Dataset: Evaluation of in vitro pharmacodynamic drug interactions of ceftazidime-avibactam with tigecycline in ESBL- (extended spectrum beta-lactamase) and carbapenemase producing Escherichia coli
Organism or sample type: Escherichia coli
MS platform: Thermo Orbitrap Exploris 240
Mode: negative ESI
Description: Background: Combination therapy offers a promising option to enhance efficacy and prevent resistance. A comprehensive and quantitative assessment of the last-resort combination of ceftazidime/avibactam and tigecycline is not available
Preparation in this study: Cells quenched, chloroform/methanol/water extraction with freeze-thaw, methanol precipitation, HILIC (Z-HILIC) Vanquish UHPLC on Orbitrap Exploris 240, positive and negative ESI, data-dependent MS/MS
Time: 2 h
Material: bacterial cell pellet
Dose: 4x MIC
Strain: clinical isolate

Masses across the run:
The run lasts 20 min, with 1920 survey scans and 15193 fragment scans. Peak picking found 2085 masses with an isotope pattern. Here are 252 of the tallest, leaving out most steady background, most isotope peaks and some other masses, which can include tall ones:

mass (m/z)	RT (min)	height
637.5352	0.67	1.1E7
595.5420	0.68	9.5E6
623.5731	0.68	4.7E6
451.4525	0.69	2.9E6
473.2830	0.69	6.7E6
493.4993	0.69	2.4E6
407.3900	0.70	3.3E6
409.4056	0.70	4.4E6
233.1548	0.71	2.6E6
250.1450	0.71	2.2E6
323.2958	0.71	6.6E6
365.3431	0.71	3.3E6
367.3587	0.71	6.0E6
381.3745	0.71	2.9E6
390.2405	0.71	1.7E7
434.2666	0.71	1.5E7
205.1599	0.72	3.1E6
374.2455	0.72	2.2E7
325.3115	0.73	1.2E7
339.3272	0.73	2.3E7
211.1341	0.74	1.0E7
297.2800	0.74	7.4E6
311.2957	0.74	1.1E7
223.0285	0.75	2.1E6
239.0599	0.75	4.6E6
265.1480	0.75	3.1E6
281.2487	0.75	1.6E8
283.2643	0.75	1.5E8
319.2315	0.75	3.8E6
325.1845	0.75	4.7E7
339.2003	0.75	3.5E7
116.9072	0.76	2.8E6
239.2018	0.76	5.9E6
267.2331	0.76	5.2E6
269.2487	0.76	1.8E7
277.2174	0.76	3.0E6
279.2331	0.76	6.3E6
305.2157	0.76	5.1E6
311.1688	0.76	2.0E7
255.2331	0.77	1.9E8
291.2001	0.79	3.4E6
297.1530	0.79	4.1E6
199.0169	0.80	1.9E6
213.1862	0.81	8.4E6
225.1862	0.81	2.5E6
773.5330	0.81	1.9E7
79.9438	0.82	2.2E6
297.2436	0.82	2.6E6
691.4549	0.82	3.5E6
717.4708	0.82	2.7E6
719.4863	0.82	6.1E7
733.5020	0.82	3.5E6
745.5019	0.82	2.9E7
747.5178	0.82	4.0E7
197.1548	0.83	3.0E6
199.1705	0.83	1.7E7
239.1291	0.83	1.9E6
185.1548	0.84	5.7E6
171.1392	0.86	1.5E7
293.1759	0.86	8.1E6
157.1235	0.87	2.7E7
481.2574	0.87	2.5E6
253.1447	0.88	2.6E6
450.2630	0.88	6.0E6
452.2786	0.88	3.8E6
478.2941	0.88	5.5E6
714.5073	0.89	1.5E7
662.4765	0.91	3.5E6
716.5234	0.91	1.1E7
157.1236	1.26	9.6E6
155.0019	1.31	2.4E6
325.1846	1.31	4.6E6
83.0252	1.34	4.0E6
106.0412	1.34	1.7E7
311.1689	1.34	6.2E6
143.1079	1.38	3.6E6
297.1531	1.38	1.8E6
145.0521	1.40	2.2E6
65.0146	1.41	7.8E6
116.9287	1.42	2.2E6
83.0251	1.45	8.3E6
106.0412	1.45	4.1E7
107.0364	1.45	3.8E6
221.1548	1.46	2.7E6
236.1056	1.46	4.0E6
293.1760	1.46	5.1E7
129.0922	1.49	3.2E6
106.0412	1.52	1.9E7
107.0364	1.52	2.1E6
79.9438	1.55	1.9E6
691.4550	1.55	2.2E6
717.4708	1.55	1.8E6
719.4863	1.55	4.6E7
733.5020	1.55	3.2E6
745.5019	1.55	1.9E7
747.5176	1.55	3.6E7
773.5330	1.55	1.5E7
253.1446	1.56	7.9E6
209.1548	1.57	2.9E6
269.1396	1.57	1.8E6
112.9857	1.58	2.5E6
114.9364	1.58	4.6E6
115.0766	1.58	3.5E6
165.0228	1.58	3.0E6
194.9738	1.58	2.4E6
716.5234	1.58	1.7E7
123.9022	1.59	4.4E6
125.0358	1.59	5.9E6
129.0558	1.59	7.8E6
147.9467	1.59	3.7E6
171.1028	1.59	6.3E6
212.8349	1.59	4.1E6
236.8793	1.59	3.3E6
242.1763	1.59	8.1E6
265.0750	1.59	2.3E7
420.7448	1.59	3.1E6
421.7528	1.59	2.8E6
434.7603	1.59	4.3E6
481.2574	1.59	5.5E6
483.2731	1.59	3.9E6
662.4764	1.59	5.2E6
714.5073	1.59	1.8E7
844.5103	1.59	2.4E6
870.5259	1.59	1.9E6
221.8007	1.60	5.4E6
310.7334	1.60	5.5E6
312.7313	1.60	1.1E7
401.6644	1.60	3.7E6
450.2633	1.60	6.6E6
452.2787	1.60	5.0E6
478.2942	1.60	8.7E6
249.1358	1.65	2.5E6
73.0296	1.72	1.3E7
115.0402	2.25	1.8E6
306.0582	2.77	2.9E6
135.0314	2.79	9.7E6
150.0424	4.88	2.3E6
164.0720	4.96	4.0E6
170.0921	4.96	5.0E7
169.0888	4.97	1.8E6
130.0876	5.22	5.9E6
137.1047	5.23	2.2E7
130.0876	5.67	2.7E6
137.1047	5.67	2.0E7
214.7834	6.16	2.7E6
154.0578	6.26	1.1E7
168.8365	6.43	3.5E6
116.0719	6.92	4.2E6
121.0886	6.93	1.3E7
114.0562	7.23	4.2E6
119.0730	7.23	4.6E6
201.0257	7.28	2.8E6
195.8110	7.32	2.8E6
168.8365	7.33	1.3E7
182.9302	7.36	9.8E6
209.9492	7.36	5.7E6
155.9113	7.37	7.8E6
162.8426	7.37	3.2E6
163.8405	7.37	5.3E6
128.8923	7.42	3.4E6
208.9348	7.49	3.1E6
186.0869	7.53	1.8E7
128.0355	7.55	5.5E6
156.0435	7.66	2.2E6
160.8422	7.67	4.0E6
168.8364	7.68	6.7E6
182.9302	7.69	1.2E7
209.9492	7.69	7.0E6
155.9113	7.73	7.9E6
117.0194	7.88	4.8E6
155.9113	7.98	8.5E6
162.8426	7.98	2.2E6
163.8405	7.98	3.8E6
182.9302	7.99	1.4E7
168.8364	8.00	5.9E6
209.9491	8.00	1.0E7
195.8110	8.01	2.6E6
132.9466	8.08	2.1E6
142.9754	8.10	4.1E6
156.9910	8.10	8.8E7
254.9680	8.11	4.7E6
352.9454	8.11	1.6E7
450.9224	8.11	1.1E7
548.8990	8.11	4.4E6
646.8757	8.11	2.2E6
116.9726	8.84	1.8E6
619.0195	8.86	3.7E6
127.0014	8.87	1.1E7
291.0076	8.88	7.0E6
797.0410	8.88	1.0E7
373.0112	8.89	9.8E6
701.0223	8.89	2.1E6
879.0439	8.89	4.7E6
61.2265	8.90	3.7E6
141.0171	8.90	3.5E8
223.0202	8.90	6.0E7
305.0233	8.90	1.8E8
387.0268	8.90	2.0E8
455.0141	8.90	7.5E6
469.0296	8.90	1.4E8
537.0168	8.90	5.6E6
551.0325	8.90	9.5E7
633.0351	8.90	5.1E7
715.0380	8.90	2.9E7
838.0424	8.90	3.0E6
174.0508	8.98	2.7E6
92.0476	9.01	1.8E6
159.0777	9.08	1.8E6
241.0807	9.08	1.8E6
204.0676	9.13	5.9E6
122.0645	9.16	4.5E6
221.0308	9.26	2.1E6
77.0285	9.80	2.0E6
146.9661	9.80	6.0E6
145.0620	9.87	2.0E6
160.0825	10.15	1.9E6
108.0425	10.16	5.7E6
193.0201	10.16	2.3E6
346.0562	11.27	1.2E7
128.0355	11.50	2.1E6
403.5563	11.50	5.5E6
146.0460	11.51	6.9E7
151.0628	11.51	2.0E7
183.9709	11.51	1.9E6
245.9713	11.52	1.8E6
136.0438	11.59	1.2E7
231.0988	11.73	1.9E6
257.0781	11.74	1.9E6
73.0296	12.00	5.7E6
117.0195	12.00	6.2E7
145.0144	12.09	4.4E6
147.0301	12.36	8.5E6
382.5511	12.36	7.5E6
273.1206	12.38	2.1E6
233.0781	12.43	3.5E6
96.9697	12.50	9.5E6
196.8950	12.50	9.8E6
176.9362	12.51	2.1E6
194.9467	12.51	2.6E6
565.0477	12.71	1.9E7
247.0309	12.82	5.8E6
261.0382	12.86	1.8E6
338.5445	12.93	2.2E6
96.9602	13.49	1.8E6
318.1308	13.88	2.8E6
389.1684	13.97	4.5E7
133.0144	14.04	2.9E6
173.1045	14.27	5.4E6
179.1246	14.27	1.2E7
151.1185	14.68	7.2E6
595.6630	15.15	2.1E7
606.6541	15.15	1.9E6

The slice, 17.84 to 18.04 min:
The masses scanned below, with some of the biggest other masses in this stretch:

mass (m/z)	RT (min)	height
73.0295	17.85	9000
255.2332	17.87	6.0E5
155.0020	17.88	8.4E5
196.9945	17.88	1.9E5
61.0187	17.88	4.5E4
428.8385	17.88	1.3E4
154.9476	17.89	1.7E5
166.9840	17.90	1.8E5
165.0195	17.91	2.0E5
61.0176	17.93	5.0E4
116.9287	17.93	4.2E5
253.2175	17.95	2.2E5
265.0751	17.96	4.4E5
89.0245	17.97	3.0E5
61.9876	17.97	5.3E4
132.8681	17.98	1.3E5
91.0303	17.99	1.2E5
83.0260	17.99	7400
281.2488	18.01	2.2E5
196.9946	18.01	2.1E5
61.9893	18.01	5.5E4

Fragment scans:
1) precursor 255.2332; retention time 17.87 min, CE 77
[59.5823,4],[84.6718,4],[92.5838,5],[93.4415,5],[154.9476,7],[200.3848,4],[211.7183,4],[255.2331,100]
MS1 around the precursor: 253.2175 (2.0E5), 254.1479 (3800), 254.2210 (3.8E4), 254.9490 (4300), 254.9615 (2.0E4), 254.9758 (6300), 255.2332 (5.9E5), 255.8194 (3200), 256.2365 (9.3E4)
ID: The ion is C16H31O2-. A better scan would help confirm this.

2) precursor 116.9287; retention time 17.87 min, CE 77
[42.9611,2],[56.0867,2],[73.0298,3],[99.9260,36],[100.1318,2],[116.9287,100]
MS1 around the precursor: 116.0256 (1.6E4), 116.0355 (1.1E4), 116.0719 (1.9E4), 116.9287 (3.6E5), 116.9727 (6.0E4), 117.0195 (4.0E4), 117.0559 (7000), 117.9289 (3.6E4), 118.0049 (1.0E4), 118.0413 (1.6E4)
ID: Reads as inorganic or metal-containing ion. Estimated probability 0.65.

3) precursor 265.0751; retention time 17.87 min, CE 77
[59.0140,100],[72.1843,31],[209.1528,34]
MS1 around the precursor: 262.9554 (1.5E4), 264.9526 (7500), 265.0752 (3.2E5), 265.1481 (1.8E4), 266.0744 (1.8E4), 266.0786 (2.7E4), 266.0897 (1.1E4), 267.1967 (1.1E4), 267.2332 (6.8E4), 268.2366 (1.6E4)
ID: Ion C10H17O6S-, likely [M-H]- of C10H18O6S; structure open. A better scan would help confirm this. Estimated probability 0.73.
Peak formulas, by exact mass: 59.0140 = C2H3O2-

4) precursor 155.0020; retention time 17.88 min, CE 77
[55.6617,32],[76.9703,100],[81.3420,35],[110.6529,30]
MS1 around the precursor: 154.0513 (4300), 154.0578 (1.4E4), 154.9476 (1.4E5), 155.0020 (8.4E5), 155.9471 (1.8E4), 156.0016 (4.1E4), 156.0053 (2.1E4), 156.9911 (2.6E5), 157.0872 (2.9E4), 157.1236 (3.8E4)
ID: The ion is C3H7O5S-. A better scan would help confirm this. Estimated probability 0.93.
Peak formulas, by exact mass: 76.9703 = CHO2S- (C2H6O3 lost)
Chance of each structure for C3H8O5S [M-H]-: methyl 2,2-dihydroxyethanesulfonate, COS(=O)(=O)CC(O)O 0.12; 2-hydroxypropan-2-yl hydrogen sulfate, CC(C)(O)OS(=O)(=O)O 0.04; 2,3-dihydroxypropyl hydrogen sulfite, O=S(O)OCC(O)CO 0.03; not listed 0.81

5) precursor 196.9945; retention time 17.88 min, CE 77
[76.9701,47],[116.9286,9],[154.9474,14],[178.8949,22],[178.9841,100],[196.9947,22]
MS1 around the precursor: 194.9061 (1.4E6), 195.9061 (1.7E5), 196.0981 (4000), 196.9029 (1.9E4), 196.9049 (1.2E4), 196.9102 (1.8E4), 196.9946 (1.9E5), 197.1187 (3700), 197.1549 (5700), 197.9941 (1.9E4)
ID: Reads as inorganic or metal-containing ion. Estimated probability 0.80.

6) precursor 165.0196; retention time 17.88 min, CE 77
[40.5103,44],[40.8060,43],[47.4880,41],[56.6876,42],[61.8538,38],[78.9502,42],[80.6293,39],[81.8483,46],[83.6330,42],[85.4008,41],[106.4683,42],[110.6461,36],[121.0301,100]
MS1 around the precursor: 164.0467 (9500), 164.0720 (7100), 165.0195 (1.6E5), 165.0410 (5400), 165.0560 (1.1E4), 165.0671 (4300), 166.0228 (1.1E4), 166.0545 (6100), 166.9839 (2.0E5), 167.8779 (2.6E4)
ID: The ion is C8H5O4-. A better scan would help confirm this. Much of the strong signal is not assigned to this ion.

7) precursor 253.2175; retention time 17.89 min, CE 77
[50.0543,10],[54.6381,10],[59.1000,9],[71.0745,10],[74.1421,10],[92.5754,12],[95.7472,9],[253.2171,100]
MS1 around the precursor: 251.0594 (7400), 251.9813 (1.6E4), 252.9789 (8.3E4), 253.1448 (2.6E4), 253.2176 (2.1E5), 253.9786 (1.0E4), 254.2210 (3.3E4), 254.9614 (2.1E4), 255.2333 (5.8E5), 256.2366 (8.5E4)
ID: The ion is C16H29O2-. A better scan would help confirm this.

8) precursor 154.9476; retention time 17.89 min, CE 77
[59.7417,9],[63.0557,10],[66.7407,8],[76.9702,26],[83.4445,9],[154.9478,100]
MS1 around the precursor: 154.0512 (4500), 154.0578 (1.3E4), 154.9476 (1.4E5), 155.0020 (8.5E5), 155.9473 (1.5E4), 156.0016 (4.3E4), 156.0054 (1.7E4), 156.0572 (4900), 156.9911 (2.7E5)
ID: Reads as inorganic or metal-containing ion. Estimated probability 0.80. The spectrum may be mixed.

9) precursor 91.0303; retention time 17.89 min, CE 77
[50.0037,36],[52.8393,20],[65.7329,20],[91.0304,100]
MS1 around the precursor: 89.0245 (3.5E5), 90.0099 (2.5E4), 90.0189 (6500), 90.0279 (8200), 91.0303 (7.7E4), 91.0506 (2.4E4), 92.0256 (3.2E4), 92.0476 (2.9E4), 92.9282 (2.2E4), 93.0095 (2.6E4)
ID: The ion is C5H3N2-. A better scan would help confirm this.

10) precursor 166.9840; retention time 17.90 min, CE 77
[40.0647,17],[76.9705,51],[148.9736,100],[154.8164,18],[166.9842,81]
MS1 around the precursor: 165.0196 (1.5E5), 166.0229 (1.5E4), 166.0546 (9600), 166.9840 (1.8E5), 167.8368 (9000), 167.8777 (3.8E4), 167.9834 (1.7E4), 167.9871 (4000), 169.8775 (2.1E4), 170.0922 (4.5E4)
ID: Ion formula probably C4H7O3S2-. A better scan would help confirm this. Estimated probability 0.89.
Peak formulas, by exact mass: 76.9705 = CHO2S- (C3H6OS lost); 148.9736 = C4H5O2S2- (H2O lost); 166.9842 = C4H7O3S2- (precursor)
Chance of each structure for C4H8O3S2 [M-H]-: CSS(=O)(=O)C=CCO (in silico) 0.06; 2,3-bis(sulfanyl)oxolane-2,4-diol, OC1COC(O)(S)C1S 0.04; not listed 0.90

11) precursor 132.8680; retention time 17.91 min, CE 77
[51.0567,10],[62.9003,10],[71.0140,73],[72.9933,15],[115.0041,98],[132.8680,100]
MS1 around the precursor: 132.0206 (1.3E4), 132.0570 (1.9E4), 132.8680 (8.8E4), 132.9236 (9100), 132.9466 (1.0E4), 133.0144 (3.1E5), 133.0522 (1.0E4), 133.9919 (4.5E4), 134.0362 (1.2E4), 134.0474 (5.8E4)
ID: Unknown. The spectrum may be mixed.

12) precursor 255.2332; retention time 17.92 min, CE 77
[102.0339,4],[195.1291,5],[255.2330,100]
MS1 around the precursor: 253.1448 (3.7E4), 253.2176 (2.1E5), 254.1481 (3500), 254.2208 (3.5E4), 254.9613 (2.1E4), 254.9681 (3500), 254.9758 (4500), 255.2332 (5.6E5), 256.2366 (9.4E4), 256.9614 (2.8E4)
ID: The ion is C16H31O2-. A better scan would help confirm this.

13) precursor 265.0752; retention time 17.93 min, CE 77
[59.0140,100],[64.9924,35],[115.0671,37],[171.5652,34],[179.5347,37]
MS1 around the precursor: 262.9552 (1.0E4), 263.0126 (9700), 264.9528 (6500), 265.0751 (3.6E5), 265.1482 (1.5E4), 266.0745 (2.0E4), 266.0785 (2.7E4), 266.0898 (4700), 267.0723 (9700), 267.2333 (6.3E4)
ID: The ion is C10H17O6S-. A better scan would help confirm this. Much of the strong signal is not assigned to this ion.

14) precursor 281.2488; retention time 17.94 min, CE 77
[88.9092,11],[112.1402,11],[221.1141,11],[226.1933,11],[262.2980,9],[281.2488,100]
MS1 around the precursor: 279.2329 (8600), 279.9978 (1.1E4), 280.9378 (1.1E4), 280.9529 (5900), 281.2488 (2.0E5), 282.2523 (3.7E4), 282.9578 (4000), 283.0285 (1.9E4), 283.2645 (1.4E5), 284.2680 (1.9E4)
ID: A weak lead: FA 18:1, C18H34O2, [M-H]-.

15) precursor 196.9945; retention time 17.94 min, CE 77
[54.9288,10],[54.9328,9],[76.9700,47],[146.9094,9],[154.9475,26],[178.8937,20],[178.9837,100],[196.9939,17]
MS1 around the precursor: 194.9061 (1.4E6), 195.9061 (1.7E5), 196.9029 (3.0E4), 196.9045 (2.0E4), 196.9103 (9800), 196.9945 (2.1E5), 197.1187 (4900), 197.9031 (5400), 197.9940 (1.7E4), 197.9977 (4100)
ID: Reads as inorganic or metal-containing ion. Estimated probability 0.80.

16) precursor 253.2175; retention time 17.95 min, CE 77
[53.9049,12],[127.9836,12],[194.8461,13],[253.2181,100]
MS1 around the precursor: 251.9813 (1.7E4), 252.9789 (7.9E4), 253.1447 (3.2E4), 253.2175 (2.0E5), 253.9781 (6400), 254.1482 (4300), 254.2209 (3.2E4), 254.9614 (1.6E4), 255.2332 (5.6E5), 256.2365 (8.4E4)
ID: The ion is C16H29O2-.

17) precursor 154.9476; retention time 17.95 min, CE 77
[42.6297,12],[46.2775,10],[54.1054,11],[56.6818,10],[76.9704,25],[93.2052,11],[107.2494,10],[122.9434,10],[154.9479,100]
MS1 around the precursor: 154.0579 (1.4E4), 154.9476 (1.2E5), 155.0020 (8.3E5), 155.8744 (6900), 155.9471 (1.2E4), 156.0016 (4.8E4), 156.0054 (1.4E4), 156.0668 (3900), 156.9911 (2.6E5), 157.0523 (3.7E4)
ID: Ion formula probably C2H3O4S2-. A better scan would help confirm this. The spectrum may be mixed.

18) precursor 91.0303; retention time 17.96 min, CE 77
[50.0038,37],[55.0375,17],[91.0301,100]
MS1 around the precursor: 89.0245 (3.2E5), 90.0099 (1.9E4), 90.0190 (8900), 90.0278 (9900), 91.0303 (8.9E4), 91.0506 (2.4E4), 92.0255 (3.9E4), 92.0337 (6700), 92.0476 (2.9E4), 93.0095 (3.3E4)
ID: Ion C5H3N2-, likely [M-H]- of C5H4N2; structure open. A better scan would help confirm this. Estimated probability 0.91.
Peak formulas, by exact mass: 50.0038 = C3N- (C2H3N lost); 91.0301 = C5H3N2- (precursor)
Chance of each structure for C5H4N2 [M-H]-: Pyrrole-2-carbonitrile, N#Cc1ccc[nH]1 0.28; 1H-pyrrole-3-carbonitrile, N#Cc1cc[nH]c1 0.05; not listed 0.67

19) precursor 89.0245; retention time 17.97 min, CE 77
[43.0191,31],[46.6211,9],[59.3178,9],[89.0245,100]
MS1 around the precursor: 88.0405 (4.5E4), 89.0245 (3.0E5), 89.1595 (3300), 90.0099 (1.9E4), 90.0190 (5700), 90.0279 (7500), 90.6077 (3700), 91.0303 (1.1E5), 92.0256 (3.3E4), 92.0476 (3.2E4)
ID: The ion is C3H5O3-. A better scan would help confirm this. Estimated probability 0.98.
Peak formulas, by exact mass: 43.0191 = C2H3O- (CH2O2 lost); 89.0245 = C3H5O3- (precursor)

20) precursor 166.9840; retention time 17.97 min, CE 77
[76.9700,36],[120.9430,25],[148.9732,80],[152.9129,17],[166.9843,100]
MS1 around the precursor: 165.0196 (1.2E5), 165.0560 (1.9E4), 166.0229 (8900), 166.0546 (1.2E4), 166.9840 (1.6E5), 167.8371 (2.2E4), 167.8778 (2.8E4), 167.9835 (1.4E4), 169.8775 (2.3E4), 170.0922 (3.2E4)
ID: Reads as inorganic or metal-containing ion. Estimated probability 0.65.

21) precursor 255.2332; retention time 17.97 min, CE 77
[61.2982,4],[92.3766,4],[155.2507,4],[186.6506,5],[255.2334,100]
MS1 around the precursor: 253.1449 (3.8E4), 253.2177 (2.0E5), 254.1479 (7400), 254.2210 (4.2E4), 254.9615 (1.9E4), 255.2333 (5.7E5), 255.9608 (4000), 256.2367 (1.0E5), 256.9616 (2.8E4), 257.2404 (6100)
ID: The ion is C16H31O2-. A better scan would help confirm this.

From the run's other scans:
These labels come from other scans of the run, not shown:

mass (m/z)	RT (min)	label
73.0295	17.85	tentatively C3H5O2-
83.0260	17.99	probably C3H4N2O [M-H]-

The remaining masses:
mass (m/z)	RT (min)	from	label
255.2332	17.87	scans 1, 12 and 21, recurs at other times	probably C16H31O2- (perhaps background, or a peak's tail)
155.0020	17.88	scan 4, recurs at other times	probably C3H7O5S- (perhaps background, or a peak's tail)
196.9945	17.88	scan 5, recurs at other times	probably an inorganic or metal-containing ion (perhaps background, or a peak's tail)
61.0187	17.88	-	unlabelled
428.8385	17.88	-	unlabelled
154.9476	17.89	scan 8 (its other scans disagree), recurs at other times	probably an inorganic or metal-containing ion (perhaps background, or a peak's tail)
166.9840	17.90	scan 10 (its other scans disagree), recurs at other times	tentatively C4H7O3S2- (perhaps background, or a peak's tail)
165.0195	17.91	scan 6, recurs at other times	probably C8H5O4- (the spectrum may be mixed) (perhaps background, or a peak's tail)
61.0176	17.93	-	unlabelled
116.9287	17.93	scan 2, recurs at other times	probably an inorganic or metal-containing ion (perhaps background, or a peak's tail)
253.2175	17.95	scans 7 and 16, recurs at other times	probably C16H29O2- (perhaps background, or a peak's tail)
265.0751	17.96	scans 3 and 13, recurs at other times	probably C10H18O6S [M-H]- (perhaps background, or a peak's tail)
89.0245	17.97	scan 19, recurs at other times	probably C3H5O3- (perhaps background, or a peak's tail)
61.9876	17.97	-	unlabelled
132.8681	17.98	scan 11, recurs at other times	unlabelled (perhaps background, or a peak's tail)
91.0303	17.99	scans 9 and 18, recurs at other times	probably C5H4N2 [M-H]- (perhaps background, or a peak's tail)
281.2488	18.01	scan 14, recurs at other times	tentatively FA 18:1, C18H34O2 [M-H]- (perhaps background, or a peak's tail)
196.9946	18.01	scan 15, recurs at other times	probably an inorganic or metal-containing ion (perhaps background, or a peak's tail)
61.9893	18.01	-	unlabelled